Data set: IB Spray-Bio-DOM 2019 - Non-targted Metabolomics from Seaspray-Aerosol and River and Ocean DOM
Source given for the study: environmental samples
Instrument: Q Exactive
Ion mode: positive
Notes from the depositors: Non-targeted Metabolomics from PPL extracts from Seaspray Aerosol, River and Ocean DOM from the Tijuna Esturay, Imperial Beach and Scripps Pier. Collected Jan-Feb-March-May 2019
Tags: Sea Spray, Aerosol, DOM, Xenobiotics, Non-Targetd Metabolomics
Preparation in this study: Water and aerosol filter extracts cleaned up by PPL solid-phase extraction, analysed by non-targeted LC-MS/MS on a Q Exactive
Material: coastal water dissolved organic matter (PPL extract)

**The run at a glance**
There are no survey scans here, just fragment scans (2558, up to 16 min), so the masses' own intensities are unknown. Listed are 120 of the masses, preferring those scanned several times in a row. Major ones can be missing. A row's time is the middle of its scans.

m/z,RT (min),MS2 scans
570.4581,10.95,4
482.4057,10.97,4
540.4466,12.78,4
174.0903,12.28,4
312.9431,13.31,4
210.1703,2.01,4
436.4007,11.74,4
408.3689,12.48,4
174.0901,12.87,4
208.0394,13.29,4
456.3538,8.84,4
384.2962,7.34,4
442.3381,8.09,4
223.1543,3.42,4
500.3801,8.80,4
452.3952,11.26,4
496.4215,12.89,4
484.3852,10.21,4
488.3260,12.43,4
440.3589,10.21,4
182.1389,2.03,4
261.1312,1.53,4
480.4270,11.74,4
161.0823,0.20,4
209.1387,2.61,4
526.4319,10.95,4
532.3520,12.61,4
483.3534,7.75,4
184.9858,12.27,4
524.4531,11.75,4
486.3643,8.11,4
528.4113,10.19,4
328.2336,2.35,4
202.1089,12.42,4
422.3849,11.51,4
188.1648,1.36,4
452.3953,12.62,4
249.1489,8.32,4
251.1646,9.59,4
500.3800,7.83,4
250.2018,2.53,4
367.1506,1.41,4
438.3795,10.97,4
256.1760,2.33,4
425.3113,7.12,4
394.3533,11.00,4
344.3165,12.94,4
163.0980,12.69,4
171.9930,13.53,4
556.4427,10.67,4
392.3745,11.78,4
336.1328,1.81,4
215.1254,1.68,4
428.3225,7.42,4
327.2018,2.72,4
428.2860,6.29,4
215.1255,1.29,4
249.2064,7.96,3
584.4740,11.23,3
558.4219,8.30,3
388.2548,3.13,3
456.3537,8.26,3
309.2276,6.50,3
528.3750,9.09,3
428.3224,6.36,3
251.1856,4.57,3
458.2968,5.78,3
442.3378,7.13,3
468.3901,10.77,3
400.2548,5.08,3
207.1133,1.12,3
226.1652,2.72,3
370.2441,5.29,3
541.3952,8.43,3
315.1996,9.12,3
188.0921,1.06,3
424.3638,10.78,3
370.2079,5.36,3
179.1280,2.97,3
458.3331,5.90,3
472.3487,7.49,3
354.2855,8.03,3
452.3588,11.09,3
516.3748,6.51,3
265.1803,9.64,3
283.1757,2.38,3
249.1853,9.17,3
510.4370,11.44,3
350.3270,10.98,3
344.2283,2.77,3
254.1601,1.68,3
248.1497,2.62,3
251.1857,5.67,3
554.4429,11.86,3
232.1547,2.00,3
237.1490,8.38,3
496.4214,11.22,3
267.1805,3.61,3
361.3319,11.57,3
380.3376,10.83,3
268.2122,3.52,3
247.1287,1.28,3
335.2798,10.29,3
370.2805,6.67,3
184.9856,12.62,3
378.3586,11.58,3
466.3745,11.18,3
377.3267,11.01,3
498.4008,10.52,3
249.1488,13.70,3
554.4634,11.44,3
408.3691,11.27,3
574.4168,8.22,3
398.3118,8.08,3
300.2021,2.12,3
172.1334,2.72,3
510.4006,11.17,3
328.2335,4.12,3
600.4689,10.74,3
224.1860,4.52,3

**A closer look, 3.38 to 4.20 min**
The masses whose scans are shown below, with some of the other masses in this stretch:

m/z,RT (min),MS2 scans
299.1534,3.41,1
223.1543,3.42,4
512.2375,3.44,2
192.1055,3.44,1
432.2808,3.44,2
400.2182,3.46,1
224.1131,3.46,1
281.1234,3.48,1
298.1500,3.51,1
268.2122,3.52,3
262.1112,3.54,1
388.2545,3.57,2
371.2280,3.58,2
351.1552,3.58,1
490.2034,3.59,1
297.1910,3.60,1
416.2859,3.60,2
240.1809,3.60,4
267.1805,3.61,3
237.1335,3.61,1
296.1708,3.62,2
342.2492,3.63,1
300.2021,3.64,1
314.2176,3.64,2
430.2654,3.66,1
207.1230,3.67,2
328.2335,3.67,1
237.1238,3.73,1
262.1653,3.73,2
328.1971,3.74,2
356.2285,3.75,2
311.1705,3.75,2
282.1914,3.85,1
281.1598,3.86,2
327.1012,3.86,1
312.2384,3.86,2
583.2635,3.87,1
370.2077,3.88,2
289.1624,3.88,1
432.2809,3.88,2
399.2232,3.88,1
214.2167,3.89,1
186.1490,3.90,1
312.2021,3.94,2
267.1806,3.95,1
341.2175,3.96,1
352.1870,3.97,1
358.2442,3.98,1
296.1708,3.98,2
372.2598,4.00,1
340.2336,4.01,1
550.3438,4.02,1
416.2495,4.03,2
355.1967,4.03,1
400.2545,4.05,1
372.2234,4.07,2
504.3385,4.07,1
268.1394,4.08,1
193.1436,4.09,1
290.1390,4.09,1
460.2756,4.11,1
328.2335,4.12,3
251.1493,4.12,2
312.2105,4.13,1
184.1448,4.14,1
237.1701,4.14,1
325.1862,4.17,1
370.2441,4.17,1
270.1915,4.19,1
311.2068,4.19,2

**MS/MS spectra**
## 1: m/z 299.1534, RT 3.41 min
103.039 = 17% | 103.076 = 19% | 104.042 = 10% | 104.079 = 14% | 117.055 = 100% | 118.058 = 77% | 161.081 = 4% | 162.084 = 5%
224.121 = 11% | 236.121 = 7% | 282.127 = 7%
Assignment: [M+NH4]+ of C11H20O8; best candidate, uncertain: COC(=O)COCCOCCOCCOCC(=O)O. (p = 0.51) Likely class: Carboxylic acids and derivatives. What was isolated is the M+1 isotope of that ion.

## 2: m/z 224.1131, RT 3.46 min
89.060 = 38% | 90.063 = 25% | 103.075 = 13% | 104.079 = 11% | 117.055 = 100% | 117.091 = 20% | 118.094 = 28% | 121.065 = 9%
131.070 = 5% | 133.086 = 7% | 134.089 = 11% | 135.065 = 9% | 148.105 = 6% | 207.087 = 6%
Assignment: C8H18NO6+; most likely C8H14O6 as [M+NH4]+. No structure assigned. (p = 0.97).
Assigned peaks: 89.060 = C4H9O2+; 103.075 = C5H11O2+; 117.055 = C5H9O3+; 117.091 = C6H13O2+; 131.070 = C6H11O3+ (C2H7NO3 lost); 135.065 = C5H11O4+ (C3H7NO2 lost); 207.087 = C8H15O6+ (NH3 lost)

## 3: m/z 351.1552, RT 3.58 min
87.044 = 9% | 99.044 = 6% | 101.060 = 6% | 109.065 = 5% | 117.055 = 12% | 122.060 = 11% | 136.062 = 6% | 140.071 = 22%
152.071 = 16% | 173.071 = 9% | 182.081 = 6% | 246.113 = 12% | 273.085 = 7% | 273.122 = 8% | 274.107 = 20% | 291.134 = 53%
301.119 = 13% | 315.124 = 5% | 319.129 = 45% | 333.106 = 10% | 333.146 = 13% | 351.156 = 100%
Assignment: Ion formula C17H23N2O6+; adduct and structure open. (p = 0.99).
Assigned peaks: 87.044 = C4H7O2+; 99.044 = C5H7O2+; 101.060 = C5H9O2+; 109.065 = C7H9O+; 117.055 = C5H9O3+; 122.060 = C7H8NO+; 140.071 = C7H10NO2+; 152.071 = C8H10NO2+; 173.071 = C10H9N2O+; 182.081 = C9H12NO3+; 246.113 = C14H16NO3+; 274.107 = C15H16NO4+ (C2H7NO2 lost); 291.134 = C15H19N2O4+ (C2H4O2 lost); 301.119 = C16H17N2O4+; 319.129 = C16H19N2O5+ (CH4O lost); 351.156 = C17H23N2O6+ precursor

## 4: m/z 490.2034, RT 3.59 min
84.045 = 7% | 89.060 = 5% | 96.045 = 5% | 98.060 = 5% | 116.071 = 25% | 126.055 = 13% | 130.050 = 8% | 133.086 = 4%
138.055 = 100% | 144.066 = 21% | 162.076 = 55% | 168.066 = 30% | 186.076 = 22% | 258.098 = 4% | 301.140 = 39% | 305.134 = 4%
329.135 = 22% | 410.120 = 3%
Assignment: C20H32N3O11+; most likely C20H31N3O11 as [M+H]+. No structure assigned. (p = 0.90).
Assigned peaks: 84.045 = C4H6NO+; 89.060 = C4H9O2+; 96.045 = C5H6NO+; 98.060 = C5H8NO+; 116.071 = C5H10NO2+; 126.055 = C6H8NO2+; 130.050 = C5H8NO3+; 138.055 = C7H8NO2+; 144.066 = C6H10NO3+; 162.076 = C6H12NO4+; 168.066 = C8H10NO3+; 186.076 = C8H12NO4+; 301.140 = C13H21N2O6+; 305.134 = C12H21N2O7+; 329.135 = C14H21N2O7+
Chance of each structure for C20H31N3O11 [M+H]+: COC(=O)CCC(NC(=O)C(C)NC(=O)C(C)OC1C(O)C2COC(O2)C1NC(C)=O)C(=O)O (in silico) (0.13); something else (0.87)

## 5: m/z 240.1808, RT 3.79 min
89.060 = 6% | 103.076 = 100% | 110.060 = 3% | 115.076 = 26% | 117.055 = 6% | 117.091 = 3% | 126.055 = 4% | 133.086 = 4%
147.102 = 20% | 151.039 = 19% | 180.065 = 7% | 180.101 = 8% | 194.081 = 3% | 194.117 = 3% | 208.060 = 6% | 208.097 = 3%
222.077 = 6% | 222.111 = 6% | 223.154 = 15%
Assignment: Likely Tetraglyme, COCCOCCOCCOCCOC (C10H22O5, [M+NH4]+). (p = 0.87).
Assigned peaks: 89.060 = C4H9O2+; 103.076 = C5H11O2+; 115.076 = C6H11O2+; 117.055 = C5H9O3+; 147.102 = C7H15O3+; 223.154 = C10H23O5+ (NH3 lost)
Chance of each structure for C10H22O5 [M+NH4]+: Tetraglyme, COCCOCCOCCOCCOC (0.87); something else (0.13)

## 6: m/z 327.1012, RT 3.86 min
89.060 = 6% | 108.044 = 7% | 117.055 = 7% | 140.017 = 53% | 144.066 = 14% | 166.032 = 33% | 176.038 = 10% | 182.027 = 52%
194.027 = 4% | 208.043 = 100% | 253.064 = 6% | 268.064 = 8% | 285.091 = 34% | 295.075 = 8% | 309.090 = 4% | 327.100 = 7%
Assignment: C14H19N2O5S+; most likely C14H18N2O5S as [M+H]+. No structure assigned. (p = 1.00).
Assigned peaks: 89.060 = C4H9O2+; 108.044 = C6H6NO+; 117.055 = C5H9O3+; 140.017 = C6H6NOS+; 144.066 = C6H10NO3+; 166.032 = C8H8NOS+; 176.038 = C6H10NO3S+; 182.027 = C8H8NO2S+; 194.027 = C9H8NO2S+; 208.043 = C10H10NO2S+; 253.064 = C11H13N2O3S+ (C3H6O2 lost); 268.064 = C12H14NO4S+ (C2H5NO lost); 285.091 = C12H17N2O4S+ (C2H2O lost); 295.075 = C13H15N2O4S+ (CH4O lost); 327.100 = C14H19N2O5S+ precursor
Chance of each structure for C14H18N2O5S [M+H]+: COC(=O)C(CSc1cc(NC(C)=O)ccc1O)NC(C)=O (in silico) (0.22); something else (0.78)

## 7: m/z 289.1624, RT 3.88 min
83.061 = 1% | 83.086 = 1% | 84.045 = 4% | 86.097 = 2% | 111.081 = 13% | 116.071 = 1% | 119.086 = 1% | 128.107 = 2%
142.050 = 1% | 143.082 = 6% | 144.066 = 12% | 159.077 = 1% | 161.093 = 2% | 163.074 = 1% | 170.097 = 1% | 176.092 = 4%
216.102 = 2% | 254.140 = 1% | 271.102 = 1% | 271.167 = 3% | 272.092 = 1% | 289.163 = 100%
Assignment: Ranked ion formulas (unconfirmed): C10H21N6O4+, score 0.73. Assuming C10H21N6O4+: fragments: 176.092 C7H14NO4+, 161.093 C6H13N2O3+, 159.077 C6H11N2O3+, 144.066 C6H10NO3+, 143.082 C6H11N2O2+, 142.050 C6H8NO3+, 128.107 C7H14NO+, 116.071 C5H10NO2+, 86.097 C5H12N+, 84.045 C4H6NO+, 83.086 C6H11+, 83.061 C4H7N2+. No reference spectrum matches.

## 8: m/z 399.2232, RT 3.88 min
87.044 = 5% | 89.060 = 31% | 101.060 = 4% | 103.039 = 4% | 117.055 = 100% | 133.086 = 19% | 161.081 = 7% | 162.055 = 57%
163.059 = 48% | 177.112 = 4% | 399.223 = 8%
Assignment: [M+H]+ of C17H34O10; a weak lead is COC(=O)COCCOCCOCCOCCOCCOCCOCCO or something close to it. (p = 0.51).
Assigned peaks: 87.044 = C4H7O2+; 89.060 = C4H9O2+; 117.055 = C5H9O3+; 161.081 = C7H13O4+; 399.223 = C17H35O10+ precursor
Chance of each structure for C17H34O10 [M+H]+: COC(=O)COCCOCCOCCOCCOCCOCCOCCO (0.36); O=C(O)CCOCCOCCOCCOCCOCCOCCOCCO (0.06); something else (0.58)

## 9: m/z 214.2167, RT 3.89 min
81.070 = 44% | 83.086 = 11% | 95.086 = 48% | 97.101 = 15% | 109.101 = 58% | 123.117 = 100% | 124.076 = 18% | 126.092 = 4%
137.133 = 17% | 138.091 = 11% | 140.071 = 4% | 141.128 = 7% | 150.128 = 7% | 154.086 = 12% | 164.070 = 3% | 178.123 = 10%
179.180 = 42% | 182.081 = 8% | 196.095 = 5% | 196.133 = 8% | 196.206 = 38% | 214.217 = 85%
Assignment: Ion formula C13H28NO+; adduct and structure open. (p = 1.00).
Assigned peaks: 81.070 = C6H9+; 83.086 = C6H11+; 95.086 = C7H11+; 97.101 = C7H13+; 109.101 = C8H13+; 137.133 = C10H17+; 141.128 = C9H17O+ (C4H11N lost); 179.180 = C13H23+ (H2O + NH3 lost); 196.206 = C13H26N+ (H2O lost); 214.217 = C13H28NO+ precursor

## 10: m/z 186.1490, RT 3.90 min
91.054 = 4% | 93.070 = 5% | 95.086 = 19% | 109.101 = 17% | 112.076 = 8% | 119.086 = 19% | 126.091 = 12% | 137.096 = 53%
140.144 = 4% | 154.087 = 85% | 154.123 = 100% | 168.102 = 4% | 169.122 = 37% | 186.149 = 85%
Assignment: [M+H]+ of C10H19NO2; best candidate, uncertain: methyl 2-[1-(aminomethyl)cyclohexyl]acetate, COC(=O)CC1(CN)CCCCC1. (p = 0.63). Likely class: Carboxylic acids and derivatives.
Assigned peaks: 93.070 = C7H9+; 95.086 = C7H11+ (C3H9NO2 lost); 109.101 = C8H13+ (C2H7NO2 lost); 112.076 = C6H10NO+ (C4H10O lost); 119.086 = C9H11+; 126.091 = C7H12NO+ (C3H8O lost); 137.096 = C9H13O+; 154.123 = C9H16NO+ (CH4O lost); 169.122 = C10H17O2+ (NH3 lost); 186.149 = C10H20NO2+ precursor
Chance of each structure for C10H19NO2 [M+H]+: methyl 2-[1-(aminomethyl)cyclohexyl]acetate, COC(=O)CC1(CN)CCCCC1 (0.63); Atagabalin, CC1CC(CN)(CC(=O)O)CC1C (0.07); something else (0.30)

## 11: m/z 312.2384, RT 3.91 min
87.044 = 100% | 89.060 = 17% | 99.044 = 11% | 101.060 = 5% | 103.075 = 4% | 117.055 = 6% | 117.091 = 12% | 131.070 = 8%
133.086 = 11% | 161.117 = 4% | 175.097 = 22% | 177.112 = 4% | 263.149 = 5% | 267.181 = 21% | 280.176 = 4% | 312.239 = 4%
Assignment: C14H34NO6+; most likely C14H30O6 as [M+NH4]+. No structure assigned. (p = 0.74).
Assigned peaks: 87.044 = C4H7O2+; 89.060 = C4H9O2+; 99.044 = C5H7O2+; 101.060 = C5H9O2+; 103.075 = C5H11O2+; 117.055 = C5H9O3+; 117.091 = C6H13O2+; 131.070 = C6H11O3+; 267.181 = C12H27O6+ (C2H7N lost); 312.239 = C14H34NO6+ precursor

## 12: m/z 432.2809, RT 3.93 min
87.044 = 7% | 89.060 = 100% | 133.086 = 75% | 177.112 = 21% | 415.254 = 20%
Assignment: Likely Nonaethylene glycol, OCCOCCOCCOCCOCCOCCOCCOCCOCCO (C18H38O10, [M+NH4]+). (p = 0.72). Likely class: Organooxygen compounds.
Assigned peaks: 87.044 = C4H7O2+; 89.060 = C4H9O2+; 177.112 = C8H17O4+; 415.254 = C18H39O10+ (NH3 lost)
Chance of each structure for C18H38O10 [M+NH4]+: Nonaethylene glycol, OCCOCCOCCOCCOCCOCCOCCOCCOCCO (0.72); something else (0.28)

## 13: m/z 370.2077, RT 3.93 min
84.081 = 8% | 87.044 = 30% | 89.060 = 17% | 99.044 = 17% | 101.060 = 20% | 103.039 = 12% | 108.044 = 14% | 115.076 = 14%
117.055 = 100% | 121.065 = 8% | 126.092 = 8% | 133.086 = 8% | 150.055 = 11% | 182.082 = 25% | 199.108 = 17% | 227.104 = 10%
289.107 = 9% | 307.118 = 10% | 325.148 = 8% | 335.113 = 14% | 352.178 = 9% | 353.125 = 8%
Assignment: Ion formula probably C15H32NO9+. (p = 0.56).
Assigned peaks: 87.044 = C4H7O2+; 89.060 = C4H9O2+; 99.044 = C5H7O2+; 101.060 = C5H9O2+; 103.039 = C4H7O3+; 115.076 = C6H11O2+; 117.055 = C5H9O3+; 121.065 = C8H9O+; 150.055 = C8H8NO2+; 182.082 = C9H12NO3+

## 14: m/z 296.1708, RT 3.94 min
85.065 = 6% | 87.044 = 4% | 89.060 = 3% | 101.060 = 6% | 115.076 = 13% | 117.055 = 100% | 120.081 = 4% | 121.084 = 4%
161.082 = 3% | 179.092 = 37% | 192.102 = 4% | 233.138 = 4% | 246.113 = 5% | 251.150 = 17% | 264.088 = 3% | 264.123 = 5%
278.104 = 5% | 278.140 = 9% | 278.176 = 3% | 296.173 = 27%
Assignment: C12H26NO7+; most likely C12H22O7 as [M+NH4]+. No structure assigned. (p = 0.87).
Assigned peaks: 85.065 = C5H9O+; 87.044 = C4H7O2+; 101.060 = C5H9O2+; 115.076 = C6H11O2+; 117.055 = C5H9O3+; 179.092 = C7H15O5+; 251.150 = C11H23O6+ (CH3NO lost); 296.173 = C12H26NO7+ precursor

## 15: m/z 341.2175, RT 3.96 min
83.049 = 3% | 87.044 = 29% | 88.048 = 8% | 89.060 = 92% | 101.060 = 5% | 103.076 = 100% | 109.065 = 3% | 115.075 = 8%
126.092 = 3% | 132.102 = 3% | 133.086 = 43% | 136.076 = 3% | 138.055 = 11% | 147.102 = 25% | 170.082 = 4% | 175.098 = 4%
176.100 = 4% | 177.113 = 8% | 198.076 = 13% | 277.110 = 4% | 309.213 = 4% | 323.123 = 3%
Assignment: [M+H]+ of C15H32O8; best candidate, uncertain: COCCOCCOCCOCCOCCOCCOCCO. (p = 0.66).
Assigned peaks: 87.044 = C4H7O2+; 89.060 = C4H9O2+; 101.060 = C5H9O2+; 103.076 = C5H11O2+; 115.075 = C6H11O2+; 147.102 = C7H15O3+; 175.098 = C8H15O4+; 177.113 = C8H17O4+
Chance of each structure for C15H32O8 [M+H]+: COCCOCCOCCOCCOCCOCCOCCO (0.66); something else (0.34)

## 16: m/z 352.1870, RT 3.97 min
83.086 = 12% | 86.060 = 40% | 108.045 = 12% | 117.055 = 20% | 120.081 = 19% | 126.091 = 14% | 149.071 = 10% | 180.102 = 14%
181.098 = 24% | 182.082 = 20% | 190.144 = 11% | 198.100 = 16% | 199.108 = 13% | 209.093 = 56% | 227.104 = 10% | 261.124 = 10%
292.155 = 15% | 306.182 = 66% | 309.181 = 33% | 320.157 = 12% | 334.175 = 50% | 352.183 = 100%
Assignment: Precursor loses HNCO to 309.181, CH2O2 to 306.182, C3H9NO2 to 261.124. By mass alone: 126.091 C7H12NO+, 120.081 C8H10N+, 117.055 C5H9O3+, 108.045 C6H6NO+, 86.060 C4H8NO+, 83.086 C6H11+. Formula: undetermined. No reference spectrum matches.

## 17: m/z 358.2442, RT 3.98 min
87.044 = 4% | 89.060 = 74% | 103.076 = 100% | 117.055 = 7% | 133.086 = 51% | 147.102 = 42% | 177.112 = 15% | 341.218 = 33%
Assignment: Comes out with scan 15, and together they fit one molecule, C15H32O8, as [M+H]+ there and [M+NH4]+ here. Likely COCCOCCOCCOCCOCCOCCOCCO (C15H32O8, [M+NH4]+). (p = 0.76).
Assigned peaks: 87.044 = C4H7O2+; 89.060 = C4H9O2+; 103.076 = C5H11O2+; 117.055 = C5H9O3+; 147.102 = C7H15O3+; 177.112 = C8H17O4+; 341.218 = C15H33O8+ (NH3 lost)
Chance of each structure for C15H32O8 [M+NH4]+: COCCOCCOCCOCCOCCOCCOCCO (0.76); something else (0.24)

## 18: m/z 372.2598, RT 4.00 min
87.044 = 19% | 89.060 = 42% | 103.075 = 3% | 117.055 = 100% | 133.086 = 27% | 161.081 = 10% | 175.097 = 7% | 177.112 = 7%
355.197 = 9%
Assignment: C16H38NO8+; most likely C16H34O8 as [M+NH4]+. No structure assigned. (p = 0.89).
Assigned peaks: 87.044 = C4H7O2+; 89.060 = C4H9O2+; 117.055 = C5H9O3+; 161.081 = C7H13O4+; 175.097 = C8H15O4+; 177.112 = C8H17O4+

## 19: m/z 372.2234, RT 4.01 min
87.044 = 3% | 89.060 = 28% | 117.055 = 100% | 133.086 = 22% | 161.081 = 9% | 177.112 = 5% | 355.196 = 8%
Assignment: Likely COC(=O)COCCOCCOCCOCCOCCOCCO (C15H30O9, [M+NH4]+). (p = 0.73). Likely class: Carboxylic acids and derivatives.
Assigned peaks: 89.060 = C4H9O2+; 117.055 = C5H9O3+; 161.081 = C7H13O4+; 177.112 = C8H17O4+; 355.196 = C15H31O9+ (NH3 lost)
Chance of each structure for C15H30O9 [M+NH4]+: COC(=O)COCCOCCOCCOCCOCCOCCO (0.73); O=C(O)CCOCCOCCOCCOCCOCCOCCO (0.05); something else (0.22)

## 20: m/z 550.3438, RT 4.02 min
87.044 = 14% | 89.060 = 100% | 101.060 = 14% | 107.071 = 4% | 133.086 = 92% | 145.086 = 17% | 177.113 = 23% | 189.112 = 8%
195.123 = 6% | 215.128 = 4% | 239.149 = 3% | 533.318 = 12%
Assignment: [M+NH4]+ of C23H48O13; a weak lead is OCCOCCOCCOCC(COCCOCCO)(COCCOCCO)COCCOCCO or something close to it. (p = 0.52).
Assigned peaks: 87.044 = C4H7O2+; 89.060 = C4H9O2+; 101.060 = C5H9O2+; 107.071 = C4H11O3+; 145.086 = C7H13O3+; 177.113 = C8H17O4+; 189.112 = C9H17O4+; 195.123 = C8H19O5+; 533.318 = C23H49O13+ (NH3 lost)

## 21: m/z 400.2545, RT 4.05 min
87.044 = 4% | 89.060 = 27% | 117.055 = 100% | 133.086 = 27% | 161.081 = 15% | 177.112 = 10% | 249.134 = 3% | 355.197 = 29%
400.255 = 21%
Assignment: C17H38NO9+; most likely C17H34O9 as [M+NH4]+. No structure assigned. (p = 0.87).
Assigned peaks: 89.060 = C4H9O2+; 117.055 = C5H9O3+; 161.081 = C7H13O4+; 177.112 = C8H17O4+; 355.197 = C15H31O9+ (C2H7N lost); 400.255 = C17H38NO9+ precursor
Chance of each structure for C17H34O9 [M+NH4]+: CCOCCOCCOCCOCCOCCOCCOCC(=O)OC (0.50); CCOC(=O)CCOCCOCCOCCOCCOCCOCCO (0.14); something else (0.36)

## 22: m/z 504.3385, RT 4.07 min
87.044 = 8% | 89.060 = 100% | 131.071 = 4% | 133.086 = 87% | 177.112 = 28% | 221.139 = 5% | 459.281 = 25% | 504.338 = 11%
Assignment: [M+NH4]+ of C22H46O11; best candidate, uncertain: CCOCCOCCOCCOCCOCCOCCOCCOCCOCCOCCO. (p = 0.64).
Assigned peaks: 87.044 = C4H7O2+; 89.060 = C4H9O2+; 177.112 = C8H17O4+; 221.139 = C10H21O5+; 459.281 = C20H43O11+ (C2H7N lost); 504.338 = C22H50NO11+ precursor
Chance of each structure for C22H46O11 [M+NH4]+: CCOCCOCCOCCOCCOCCOCCOCCOCCOCCOCCO (0.64); OCCOCCOCCOCCOCCCCOCCOCCOCCOCCOCCO (0.03); something else (0.33)

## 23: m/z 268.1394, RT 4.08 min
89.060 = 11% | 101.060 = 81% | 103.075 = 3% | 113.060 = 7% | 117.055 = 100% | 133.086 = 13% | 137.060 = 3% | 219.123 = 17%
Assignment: C10H22NO7+; most likely C10H18O7 as [M+NH4]+. No structure assigned. (p = 0.94).
Assigned peaks: 89.060 = C4H9O2+; 101.060 = C5H9O2+; 113.060 = C6H9O2+; 117.055 = C5H9O3+

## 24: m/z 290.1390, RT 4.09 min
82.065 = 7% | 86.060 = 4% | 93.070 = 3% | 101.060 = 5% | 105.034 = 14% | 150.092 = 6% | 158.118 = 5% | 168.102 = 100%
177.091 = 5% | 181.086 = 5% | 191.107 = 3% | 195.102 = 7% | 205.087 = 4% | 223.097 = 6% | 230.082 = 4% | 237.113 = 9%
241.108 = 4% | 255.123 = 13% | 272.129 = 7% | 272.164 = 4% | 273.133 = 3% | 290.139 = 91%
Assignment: C16H20NO4+; most likely C16H19NO4 as [M+H]+. No structure assigned. (p = 0.97).
Assigned peaks: 82.065 = C5H8N+; 86.060 = C4H8NO+; 101.060 = C5H9O2+; 105.034 = C7H5O+; 150.092 = C9H12NO+; 158.118 = C8H16NO2+; 168.102 = C9H14NO2+; 177.091 = C11H13O2+; 181.086 = C10H13O3+; 195.102 = C11H15O3+ (C5H5NO lost); 223.097 = C12H15O4+ (C4H5N lost); 237.113 = C13H17O4+ (C3H3N lost); 272.129 = C16H18NO3+ (H2O lost); 290.139 = C16H20NO4+ precursor
Chance of each structure for C16H19NO4 [M+H]+: Benzoylecgonine, CN1C2CCC1C(C(=O)O)C(OC(=O)c1ccccc1)C2 (0.22); something else (0.78)

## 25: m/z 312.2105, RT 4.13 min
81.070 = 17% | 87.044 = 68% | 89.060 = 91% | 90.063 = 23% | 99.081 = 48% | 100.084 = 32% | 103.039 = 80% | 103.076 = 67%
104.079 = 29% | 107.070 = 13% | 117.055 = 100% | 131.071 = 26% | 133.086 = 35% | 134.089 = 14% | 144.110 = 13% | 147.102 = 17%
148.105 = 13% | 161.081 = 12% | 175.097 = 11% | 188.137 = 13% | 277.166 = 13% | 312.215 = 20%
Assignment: Ion formula probably C14H31O7+. What was isolated is the M+1 isotope of that ion. (p = 0.69)

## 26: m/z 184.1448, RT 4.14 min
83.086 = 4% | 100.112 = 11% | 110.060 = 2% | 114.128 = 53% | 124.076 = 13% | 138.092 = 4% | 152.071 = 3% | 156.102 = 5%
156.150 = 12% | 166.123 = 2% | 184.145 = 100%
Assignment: C9H18N3O+; most likely C9H17N3O as [M+H]+. No structure assigned. (p = 0.91).
Assigned peaks: 83.086 = C6H11+; 100.112 = C6H14N+ (C3H4N2O lost); 110.060 = C6H8NO+ (C3H10N2 lost); 114.128 = C7H16N+ (C2H2N2O lost); 124.076 = C7H10NO+ (C2H8N2 lost); 138.092 = C8H12NO+ (CH6N2 lost); 156.150 = C8H18N3+ (CO lost); 184.145 = C9H18N3O+ precursor
Chance of each structure for C9H17N3O [M+H]+: 2-amino-4-hexyl-1,4-dihydroimidazol-5-one, CCCCCCC1N=C(N)NC1=O (0.14); CCCCCC1C(=O)N=C(N)N1C (in silico) (0.09); something else (0.77)

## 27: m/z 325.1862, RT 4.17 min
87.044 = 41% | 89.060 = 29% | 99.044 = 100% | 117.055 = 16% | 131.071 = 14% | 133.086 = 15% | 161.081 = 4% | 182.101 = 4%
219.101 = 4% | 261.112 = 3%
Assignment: C14H29O8+; most likely C14H28O8 as [M+H]+. No structure assigned. (p = 0.97).
Assigned peaks: 87.044 = C4H7O2+; 89.060 = C4H9O2+; 99.044 = C5H7O2+; 117.055 = C5H9O3+; 131.071 = C6H11O3+
Chance of each structure for C14H28O8 [M+H]+: COC(=O)CCOCCOCCOCCOCCOCCO (0.14); something else (0.86)

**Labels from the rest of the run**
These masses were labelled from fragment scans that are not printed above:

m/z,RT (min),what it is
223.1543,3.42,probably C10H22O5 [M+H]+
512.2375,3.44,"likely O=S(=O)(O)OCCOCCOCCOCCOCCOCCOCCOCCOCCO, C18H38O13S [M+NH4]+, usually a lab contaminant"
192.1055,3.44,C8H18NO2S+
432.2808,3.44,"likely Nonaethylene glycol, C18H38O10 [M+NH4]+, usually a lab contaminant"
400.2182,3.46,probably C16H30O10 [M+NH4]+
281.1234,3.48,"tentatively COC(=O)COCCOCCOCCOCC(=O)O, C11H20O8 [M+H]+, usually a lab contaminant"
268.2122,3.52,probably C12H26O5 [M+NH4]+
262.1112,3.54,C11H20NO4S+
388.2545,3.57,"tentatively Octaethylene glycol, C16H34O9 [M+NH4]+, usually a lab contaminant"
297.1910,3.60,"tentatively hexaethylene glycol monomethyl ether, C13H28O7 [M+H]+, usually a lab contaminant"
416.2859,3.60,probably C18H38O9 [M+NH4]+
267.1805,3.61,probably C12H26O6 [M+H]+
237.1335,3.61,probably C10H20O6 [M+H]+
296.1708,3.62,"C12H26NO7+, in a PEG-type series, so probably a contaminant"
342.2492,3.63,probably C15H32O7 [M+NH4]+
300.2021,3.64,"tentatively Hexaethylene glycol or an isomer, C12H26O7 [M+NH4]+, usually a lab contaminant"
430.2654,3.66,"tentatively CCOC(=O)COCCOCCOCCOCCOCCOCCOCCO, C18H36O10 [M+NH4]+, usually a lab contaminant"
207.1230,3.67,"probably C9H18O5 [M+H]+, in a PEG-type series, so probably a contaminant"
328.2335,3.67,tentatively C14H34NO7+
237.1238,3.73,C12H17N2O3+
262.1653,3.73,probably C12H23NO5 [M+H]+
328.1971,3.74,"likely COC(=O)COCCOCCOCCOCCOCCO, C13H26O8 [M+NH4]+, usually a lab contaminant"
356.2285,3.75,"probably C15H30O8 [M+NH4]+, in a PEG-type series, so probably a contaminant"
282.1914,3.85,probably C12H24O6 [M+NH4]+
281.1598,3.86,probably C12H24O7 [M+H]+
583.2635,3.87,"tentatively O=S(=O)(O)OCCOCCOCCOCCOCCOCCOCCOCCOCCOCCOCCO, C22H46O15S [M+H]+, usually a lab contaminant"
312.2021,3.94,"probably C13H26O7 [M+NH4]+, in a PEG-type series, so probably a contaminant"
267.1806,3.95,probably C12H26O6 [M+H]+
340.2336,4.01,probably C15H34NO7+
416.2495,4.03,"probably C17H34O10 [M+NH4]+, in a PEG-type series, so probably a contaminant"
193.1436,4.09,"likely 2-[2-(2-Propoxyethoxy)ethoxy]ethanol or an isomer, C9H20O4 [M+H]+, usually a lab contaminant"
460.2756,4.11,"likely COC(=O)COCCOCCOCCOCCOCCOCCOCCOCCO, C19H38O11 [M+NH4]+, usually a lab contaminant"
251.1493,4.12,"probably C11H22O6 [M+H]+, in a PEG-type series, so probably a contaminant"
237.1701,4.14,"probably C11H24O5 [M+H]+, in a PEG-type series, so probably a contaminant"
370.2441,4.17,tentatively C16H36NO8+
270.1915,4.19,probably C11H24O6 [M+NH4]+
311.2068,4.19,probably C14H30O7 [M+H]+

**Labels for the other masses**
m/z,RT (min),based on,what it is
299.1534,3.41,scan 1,perhaps an isotope peak of C11H24NO8+
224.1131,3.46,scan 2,probably C8H14O6 [M+NH4]+
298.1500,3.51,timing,"probably [M+NH4]+ of the molecule that gives 281.1234 (tentatively COC(=O)COCCOCCOCCOCC(=O)O), usually a lab contaminant"
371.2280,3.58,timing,"probably [M+H]+ of the molecule that gives 388.2545 (tentatively Octaethylene glycol), usually a lab contaminant"
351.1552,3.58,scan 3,C17H23N2O6+
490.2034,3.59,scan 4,probably C20H31N3O11 [M+H]+
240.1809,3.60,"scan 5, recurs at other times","likely Tetraglyme, C10H22O5 [M+NH4]+, usually a lab contaminant (perhaps background, or a peak's tail)"
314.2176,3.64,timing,"probably [M+NH4]+ of the molecule that gives 297.1910 (tentatively hexaethylene glycol monomethyl ether), usually a lab contaminant"
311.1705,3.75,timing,"probably [M+H]+ of the molecule that gives 328.1971 (likely COC(=O)COCCOCCOCCOCCOCCO), usually a lab contaminant"
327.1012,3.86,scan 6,probably C14H18N2O5S [M+H]+
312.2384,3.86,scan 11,probably C14H30O6 [M+NH4]+
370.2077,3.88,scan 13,"tentatively C15H32NO9+, in a PEG-type series, so probably a contaminant"
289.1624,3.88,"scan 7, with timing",probably [M+Na]+ of the molecule that gives 267.1806 (C12H26O6)
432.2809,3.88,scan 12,"likely Nonaethylene glycol, C18H38O10 [M+NH4]+, usually a lab contaminant"
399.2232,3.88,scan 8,"tentatively COC(=O)COCCOCCOCCOCCOCCOCCOCCO or an isomer, C17H34O10 [M+H]+, usually a lab contaminant"
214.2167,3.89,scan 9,C13H28NO+
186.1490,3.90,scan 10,"tentatively methyl 2-[1-(aminomethyl)cyclohexyl]acetate, C10H19NO2 [M+H]+"
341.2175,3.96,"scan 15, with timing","probably [M+H]+ of the molecule that gives 358.2442 (likely COCCOCCOCCOCCOCCOCCOCCO), usually a lab contaminant"
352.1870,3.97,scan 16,unlabelled
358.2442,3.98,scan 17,"likely COCCOCCOCCOCCOCCOCCOCCO, C15H32O8 [M+NH4]+, usually a lab contaminant"
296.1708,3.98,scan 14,"probably C12H22O7 [M+NH4]+, in a PEG-type series, so probably a contaminant"
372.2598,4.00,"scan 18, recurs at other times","probably C16H34O8 [M+NH4]+ (perhaps background, or a peak's tail)"
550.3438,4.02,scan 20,"tentatively OCCOCCOCCOCC(COCCOCCO)(COCCOCCO)COCCOCCO or an isomer, C23H48O13 [M+NH4]+, usually a lab contaminant"
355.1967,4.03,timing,"probably [M+H]+ of the molecule that gives 372.2234 (likely COC(=O)COCCOCCOCCOCCOCCOCCO), usually a lab contaminant"
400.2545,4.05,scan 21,"probably C17H34O9 [M+NH4]+, in a PEG-type series, so probably a contaminant"
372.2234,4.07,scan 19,"likely COC(=O)COCCOCCOCCOCCOCCOCCO, C15H30O9 [M+NH4]+, usually a lab contaminant"
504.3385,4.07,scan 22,"tentatively CCOCCOCCOCCOCCOCCOCCOCCOCCOCCOCCO, C22H46O11 [M+NH4]+, usually a lab contaminant"
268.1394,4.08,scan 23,probably C10H18O7 [M+NH4]+
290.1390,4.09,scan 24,probably C16H19NO4 [M+H]+
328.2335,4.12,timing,probably [M+NH4]+ of the molecule that gives 311.2068 (C14H30O7)
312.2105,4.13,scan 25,perhaps an isotope peak of C14H31O7+
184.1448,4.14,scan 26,probably C9H17N3O [M+H]+
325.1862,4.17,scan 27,probably C14H28O8 [M+H]+

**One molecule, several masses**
- At 3.48 min, 2 masses probably come from one molecule, tentatively COC(=O)COCCOCCOCCOCC(=O)O (C11H20O8), usually a lab contaminant: 281.1234 [M+H]+ and 298.1500 [M+NH4]+.
- At 3.57 min, 2 masses probably come from one molecule, tentatively Octaethylene glycol (C16H34O9), usually a lab contaminant: 388.2545 [M+NH4]+ and 371.2280 [M+H]+.
- At 3.60 min, 2 masses probably come from one molecule, tentatively hexaethylene glycol monomethyl ether (C13H28O7), usually a lab contaminant: 297.1910 [M+H]+ and 314.2176 [M+NH4]+.
- At 3.74 min, 2 masses probably come from one molecule, likely COC(=O)COCCOCCOCCOCCOCCO (C13H26O8), usually a lab contaminant: 328.1971 [M+NH4]+ and 311.1705 [M+H]+.
- At 3.95 min, 2 masses probably come from one molecule, C12H26O6: 267.1806 [M+H]+ and 289.1624 [M+Na]+.
- At 3.98 min, 2 masses probably come from one molecule, likely COCCOCCOCCOCCOCCOCCOCCO (C15H32O8), usually a lab contaminant: 358.2442 [M+NH4]+ and 341.2175 [M+H]+.
- At 4.07 min, 2 masses probably come from one molecule, likely COC(=O)COCCOCCOCCOCCOCCOCCO (C15H30O9), usually a lab contaminant: 372.2234 [M+NH4]+ and 355.1967 [M+H]+.
- At 4.19 min, 2 masses probably come from one molecule, C14H30O7: 311.2068 [M+H]+ and 328.2335 [M+NH4]+.